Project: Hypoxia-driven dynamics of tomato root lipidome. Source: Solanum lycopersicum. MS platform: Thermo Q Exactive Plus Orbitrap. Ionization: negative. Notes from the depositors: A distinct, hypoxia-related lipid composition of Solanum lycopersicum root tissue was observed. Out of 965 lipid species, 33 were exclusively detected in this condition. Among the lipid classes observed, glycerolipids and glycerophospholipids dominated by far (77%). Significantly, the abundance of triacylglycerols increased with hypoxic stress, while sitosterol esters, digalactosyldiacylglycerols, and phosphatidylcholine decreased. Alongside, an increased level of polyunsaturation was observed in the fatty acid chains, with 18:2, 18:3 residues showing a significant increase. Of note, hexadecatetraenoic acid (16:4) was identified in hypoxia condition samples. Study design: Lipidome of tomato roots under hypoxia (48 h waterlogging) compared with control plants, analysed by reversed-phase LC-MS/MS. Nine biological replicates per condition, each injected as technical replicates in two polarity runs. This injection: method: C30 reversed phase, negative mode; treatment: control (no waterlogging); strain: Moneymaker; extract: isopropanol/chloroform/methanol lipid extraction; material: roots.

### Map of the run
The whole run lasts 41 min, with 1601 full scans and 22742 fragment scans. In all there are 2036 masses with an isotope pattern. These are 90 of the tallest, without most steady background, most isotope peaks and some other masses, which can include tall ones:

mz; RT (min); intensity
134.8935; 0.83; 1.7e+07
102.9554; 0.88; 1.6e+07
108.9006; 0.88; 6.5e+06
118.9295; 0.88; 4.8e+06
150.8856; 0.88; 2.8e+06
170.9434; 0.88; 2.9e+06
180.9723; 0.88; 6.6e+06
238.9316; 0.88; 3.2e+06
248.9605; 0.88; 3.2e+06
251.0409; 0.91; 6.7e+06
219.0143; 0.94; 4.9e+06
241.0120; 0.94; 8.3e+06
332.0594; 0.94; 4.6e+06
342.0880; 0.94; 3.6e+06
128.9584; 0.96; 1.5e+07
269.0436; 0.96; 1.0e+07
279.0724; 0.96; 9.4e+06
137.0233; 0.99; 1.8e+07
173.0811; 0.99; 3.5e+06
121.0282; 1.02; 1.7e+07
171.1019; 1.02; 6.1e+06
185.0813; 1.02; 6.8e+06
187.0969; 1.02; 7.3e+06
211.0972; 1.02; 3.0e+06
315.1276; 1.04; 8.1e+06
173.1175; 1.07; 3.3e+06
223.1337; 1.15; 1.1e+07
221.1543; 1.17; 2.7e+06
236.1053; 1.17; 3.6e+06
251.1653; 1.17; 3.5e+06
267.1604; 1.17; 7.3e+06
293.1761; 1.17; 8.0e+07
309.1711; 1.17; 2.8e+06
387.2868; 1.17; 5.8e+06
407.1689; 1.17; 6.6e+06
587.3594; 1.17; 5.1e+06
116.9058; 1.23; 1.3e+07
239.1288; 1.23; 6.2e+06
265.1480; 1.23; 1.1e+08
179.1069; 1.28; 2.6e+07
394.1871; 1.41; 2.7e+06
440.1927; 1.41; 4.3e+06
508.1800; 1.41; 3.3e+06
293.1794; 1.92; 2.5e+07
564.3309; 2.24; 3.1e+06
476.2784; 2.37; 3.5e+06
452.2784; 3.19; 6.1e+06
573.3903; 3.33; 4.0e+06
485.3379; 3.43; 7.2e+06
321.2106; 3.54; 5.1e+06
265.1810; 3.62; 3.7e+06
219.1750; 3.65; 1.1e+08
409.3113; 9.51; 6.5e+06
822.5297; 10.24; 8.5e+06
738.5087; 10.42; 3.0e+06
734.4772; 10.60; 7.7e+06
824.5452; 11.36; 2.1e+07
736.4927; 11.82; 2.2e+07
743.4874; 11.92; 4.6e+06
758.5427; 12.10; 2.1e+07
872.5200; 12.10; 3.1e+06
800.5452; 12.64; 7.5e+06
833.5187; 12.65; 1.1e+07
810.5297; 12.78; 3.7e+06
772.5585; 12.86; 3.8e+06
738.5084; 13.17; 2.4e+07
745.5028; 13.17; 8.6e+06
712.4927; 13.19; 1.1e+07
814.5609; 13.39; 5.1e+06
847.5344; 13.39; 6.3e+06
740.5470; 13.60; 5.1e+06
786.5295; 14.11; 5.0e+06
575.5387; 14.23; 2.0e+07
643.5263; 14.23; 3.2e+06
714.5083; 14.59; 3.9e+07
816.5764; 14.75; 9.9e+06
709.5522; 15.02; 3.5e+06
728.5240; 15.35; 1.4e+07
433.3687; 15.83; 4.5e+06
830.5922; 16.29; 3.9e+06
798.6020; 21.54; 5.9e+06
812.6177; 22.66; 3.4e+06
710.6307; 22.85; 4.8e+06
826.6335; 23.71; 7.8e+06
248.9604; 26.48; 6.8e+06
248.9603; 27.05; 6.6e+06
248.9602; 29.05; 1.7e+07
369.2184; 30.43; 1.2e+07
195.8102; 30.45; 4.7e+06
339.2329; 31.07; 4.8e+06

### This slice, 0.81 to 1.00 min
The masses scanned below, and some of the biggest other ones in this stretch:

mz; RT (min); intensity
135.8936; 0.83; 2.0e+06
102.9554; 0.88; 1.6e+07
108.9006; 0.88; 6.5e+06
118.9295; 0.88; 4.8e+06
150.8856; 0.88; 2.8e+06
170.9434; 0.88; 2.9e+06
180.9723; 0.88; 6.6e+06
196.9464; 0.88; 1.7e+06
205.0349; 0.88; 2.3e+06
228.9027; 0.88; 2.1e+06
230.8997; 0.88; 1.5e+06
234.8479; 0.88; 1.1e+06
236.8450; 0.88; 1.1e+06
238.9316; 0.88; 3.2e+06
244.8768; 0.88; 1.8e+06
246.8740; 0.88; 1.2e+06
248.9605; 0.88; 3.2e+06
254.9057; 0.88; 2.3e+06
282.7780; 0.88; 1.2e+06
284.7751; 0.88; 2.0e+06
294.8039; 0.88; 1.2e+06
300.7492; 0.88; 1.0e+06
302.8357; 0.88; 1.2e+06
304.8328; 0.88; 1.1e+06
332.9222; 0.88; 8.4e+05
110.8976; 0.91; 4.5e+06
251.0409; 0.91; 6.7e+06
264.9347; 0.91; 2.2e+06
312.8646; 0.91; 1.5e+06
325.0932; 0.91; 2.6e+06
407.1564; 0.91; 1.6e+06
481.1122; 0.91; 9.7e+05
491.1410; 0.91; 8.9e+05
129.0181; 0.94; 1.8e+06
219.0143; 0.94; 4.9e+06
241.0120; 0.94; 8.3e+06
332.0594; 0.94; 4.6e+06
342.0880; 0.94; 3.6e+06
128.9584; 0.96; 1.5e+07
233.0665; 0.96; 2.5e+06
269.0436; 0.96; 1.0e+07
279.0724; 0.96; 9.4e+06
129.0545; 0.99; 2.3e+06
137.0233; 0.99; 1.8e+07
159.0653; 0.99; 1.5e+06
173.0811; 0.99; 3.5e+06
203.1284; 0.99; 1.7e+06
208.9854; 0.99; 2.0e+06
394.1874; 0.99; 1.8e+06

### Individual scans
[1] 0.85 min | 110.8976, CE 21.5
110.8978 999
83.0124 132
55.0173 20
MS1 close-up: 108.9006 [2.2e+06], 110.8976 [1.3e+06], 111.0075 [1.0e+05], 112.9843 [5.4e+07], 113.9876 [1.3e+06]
Reads as inorganic or metal-containing ion. This scan alone may not settle the call. Estimated probability 0.78.

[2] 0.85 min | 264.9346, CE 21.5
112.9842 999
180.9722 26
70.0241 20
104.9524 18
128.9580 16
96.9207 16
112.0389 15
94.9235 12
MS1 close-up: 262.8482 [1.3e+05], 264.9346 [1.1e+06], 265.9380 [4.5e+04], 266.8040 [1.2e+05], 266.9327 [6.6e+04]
Reads as inorganic or metal-containing ion. Estimated probability 0.80.

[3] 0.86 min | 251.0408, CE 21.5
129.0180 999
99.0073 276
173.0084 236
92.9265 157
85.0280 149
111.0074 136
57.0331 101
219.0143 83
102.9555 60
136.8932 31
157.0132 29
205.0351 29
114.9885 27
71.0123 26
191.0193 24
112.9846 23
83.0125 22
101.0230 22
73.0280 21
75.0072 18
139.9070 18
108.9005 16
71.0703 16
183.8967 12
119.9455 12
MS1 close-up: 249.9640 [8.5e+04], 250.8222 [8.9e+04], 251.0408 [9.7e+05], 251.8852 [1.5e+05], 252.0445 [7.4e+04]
The ion is C8H11O9-.

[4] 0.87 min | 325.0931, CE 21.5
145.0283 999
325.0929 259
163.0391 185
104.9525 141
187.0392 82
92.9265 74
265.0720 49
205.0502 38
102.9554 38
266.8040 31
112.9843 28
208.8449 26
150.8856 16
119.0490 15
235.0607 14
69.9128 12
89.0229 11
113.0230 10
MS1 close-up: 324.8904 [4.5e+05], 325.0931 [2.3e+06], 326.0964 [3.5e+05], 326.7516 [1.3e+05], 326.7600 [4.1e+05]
The ion is C15H17O8-.

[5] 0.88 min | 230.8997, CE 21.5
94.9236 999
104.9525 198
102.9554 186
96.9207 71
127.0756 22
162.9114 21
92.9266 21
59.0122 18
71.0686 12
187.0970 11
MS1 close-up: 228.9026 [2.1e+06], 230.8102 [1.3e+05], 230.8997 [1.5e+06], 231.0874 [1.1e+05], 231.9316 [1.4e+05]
Reads as inorganic or metal-containing ion. Estimated probability 0.80.

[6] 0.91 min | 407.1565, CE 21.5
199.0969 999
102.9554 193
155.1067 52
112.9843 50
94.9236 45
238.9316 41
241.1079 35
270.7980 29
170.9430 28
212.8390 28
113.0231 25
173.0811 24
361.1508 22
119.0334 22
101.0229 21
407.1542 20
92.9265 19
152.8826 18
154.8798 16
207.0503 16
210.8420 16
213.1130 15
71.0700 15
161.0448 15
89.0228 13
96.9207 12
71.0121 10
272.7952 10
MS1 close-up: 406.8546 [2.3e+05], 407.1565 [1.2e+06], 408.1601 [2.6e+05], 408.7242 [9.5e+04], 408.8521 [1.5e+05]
C17H27O11-; most likely C16H26O9 as [M+HCOO]-. No structure assigned. Estimated probability 0.96.
Peak assignments: 199.0969: C10H15O4-; 407.1542: C17H27O11- (precursor)

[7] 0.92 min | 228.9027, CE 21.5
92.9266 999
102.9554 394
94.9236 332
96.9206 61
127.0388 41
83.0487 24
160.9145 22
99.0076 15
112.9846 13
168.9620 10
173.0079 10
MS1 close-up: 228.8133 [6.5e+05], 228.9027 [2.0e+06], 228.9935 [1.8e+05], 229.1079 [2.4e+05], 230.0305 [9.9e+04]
Reads as inorganic or metal-containing ion. Estimated probability 0.80.

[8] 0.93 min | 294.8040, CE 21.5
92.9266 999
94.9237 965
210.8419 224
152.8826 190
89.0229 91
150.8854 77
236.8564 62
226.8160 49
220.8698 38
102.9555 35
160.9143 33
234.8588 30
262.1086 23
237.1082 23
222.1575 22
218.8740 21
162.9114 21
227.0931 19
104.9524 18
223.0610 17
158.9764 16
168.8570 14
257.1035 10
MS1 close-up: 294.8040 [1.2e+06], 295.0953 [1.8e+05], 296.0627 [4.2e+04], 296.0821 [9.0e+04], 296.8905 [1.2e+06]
Reads as inorganic or metal-containing ion. Estimated probability 0.65.

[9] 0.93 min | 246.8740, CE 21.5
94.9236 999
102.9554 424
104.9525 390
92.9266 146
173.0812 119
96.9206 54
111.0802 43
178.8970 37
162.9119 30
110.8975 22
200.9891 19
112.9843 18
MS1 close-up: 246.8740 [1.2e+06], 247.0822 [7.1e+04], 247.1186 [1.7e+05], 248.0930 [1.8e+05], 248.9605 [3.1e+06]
Reads as inorganic or metal-containing ion. Estimated probability 0.80.

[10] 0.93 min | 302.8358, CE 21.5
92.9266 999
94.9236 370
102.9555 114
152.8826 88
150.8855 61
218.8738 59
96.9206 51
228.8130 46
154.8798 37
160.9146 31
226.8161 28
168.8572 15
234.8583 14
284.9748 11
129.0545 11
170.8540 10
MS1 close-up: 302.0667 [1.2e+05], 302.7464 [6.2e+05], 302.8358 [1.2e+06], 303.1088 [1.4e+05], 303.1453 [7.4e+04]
Reads as inorganic or metal-containing ion. Estimated probability 0.80.

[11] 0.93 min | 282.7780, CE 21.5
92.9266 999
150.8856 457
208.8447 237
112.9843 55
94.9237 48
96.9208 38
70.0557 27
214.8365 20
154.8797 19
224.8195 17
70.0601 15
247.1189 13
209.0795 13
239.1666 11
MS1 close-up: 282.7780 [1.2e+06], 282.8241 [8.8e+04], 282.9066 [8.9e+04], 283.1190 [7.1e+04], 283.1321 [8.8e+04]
Reads as inorganic or metal-containing ion. Estimated probability 0.80.

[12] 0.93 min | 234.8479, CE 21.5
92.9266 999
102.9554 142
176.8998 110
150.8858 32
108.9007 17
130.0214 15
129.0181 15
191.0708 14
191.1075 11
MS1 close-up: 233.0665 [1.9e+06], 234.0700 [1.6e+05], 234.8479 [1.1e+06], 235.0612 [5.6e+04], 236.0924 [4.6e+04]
Reads as inorganic or metal-containing ion. Estimated probability 0.80.

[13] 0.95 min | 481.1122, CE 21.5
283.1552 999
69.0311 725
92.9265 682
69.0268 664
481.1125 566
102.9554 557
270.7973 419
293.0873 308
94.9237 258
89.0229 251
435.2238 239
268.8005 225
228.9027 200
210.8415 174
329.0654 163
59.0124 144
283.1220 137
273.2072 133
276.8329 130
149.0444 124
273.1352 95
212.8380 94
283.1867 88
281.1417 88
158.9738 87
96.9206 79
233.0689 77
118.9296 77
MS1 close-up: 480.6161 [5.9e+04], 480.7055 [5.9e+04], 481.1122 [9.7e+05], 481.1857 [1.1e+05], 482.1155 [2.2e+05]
Ion formula probably C19H26ClO12-. Some main peaks are unassigned, so the spectrum may be mixed.

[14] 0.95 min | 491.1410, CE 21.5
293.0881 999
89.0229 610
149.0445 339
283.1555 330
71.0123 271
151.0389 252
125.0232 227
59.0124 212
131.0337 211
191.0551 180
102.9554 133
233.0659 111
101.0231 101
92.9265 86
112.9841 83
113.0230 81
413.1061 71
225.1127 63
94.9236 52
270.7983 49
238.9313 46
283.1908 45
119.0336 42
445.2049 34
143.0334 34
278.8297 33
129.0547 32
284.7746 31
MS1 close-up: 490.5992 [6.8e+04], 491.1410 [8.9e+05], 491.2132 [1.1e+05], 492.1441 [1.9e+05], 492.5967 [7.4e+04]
Gaultherin, C19H26O12, [M+HCOO]-, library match (level 2). SMILES COC(=O)c1ccccc1OC1OC(COC2OCC(O)C(O)C2O)C(O)C(O)C1O Stereochemistry is not determined.
Peak assignments: 191.0551: C7H11O6-; 233.0659: C9H13O7-; 293.0881: C11H17O9-

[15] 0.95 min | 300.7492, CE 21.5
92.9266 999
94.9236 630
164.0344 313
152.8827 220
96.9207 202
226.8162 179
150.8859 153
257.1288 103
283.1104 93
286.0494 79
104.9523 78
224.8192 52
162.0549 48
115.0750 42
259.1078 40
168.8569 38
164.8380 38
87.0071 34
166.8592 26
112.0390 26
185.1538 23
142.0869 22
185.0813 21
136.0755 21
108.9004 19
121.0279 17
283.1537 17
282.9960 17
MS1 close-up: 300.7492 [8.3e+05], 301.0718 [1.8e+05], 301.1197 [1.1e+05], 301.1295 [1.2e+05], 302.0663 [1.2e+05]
Reads as inorganic or metal-containing ion. Estimated probability 0.80.

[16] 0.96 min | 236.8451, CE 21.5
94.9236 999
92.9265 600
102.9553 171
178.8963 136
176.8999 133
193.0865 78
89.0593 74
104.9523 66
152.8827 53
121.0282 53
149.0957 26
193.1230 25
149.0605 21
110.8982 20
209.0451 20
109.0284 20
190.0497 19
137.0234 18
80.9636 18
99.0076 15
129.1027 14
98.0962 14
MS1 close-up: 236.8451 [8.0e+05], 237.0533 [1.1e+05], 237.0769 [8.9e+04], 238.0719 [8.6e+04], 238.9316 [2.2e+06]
Reads as inorganic or metal-containing ion. Estimated probability 0.80.

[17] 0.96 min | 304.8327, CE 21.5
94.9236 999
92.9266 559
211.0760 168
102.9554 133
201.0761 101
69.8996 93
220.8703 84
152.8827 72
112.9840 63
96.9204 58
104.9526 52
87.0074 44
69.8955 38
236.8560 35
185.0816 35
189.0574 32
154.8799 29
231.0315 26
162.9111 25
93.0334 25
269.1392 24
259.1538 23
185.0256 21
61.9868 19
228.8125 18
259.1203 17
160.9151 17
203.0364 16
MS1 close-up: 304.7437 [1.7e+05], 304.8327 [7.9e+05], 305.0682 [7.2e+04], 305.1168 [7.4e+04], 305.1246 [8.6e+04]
Reads as inorganic or metal-containing ion. Estimated probability 0.80.

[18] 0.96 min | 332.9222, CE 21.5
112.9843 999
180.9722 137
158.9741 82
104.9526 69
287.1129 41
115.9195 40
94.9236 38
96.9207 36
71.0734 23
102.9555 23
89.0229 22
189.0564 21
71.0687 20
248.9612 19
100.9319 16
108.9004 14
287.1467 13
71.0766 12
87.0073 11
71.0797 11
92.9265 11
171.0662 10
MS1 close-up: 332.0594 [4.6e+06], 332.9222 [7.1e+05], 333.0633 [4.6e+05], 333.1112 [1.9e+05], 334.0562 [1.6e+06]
Reads as inorganic or metal-containing ion. Estimated probability 0.80. The spectrum may be mixed.

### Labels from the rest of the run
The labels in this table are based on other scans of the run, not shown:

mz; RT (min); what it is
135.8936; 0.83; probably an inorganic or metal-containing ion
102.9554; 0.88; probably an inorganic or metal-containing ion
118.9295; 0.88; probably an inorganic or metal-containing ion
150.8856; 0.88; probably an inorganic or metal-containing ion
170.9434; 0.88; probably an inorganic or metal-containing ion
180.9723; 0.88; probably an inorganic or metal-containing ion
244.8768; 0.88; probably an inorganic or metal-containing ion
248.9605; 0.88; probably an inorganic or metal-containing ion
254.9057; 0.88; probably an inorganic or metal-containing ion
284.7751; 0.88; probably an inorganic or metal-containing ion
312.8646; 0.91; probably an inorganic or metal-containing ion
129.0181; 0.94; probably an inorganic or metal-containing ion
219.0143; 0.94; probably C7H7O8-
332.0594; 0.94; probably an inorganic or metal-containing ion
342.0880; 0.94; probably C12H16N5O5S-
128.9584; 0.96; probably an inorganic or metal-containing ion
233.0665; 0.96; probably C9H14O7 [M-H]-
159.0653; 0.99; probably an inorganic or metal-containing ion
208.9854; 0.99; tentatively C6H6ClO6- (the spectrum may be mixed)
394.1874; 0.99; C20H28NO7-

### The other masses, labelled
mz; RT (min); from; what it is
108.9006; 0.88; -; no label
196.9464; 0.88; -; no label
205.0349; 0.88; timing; probably [M-H]- of the molecule that gives 251.0409 (C7H10O7)
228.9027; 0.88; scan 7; probably an inorganic or metal-containing ion
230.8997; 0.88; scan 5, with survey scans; probably an isotope peak of 228.9027
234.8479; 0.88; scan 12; probably an inorganic or metal-containing ion
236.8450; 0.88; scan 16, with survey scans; probably an isotope peak of 234.8479
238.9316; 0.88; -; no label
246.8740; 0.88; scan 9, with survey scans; probably an isotope peak of 244.8768
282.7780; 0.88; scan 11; probably an inorganic or metal-containing ion
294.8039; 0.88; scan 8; probably an inorganic or metal-containing ion
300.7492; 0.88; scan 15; probably an inorganic or metal-containing ion
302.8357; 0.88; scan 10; probably an inorganic or metal-containing ion
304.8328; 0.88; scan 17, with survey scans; probably an isotope peak of 302.8357
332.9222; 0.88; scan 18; probably an inorganic or metal-containing ion
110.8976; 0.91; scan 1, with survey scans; probably an isotope peak of 108.9006
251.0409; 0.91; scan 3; probably C8H11O9-, which with 205.0349 and 241.0120 fits [M+HCOO]- of C7H10O7
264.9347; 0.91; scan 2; probably an inorganic or metal-containing ion
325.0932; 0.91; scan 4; probably C15H17O8-
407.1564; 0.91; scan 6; probably C16H26O9 [M+HCOO]-
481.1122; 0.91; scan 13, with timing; probably [M+Cl]- of the molecule that gives 491.1410 (putatively Gaultherin or an isomer)
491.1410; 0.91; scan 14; putatively Gaultherin or an isomer, C19H26O12 [M+HCOO]-
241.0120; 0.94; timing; probably [M+Cl]- of the molecule that gives 251.0409 (C7H10O7)
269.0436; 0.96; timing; probably [M+Cl]- of the molecule that gives 233.0665 (C9H14O7)
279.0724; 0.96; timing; probably [M+HCOO]- of the molecule that gives 233.0665 (C9H14O7)
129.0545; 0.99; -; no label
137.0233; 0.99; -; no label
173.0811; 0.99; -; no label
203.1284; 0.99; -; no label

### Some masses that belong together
- At 0.91 min, 2 masses probably come from one molecule, putatively Gaultherin or an isomer (C19H26O12): 491.1410 [M+HCOO]- and 481.1122 [M+Cl]-.
- At 0.91 min, 3 masses probably come from one molecule, C7H10O7: 251.0409 [M+HCOO]-, 205.0349 [M-H]- and 241.0120 [M+Cl]-.
- At 0.96 min, 3 masses probably come from one molecule, C9H14O7: 233.0665 [M-H]-, 279.0724 [M+HCOO]- and 269.0436 [M+Cl]-.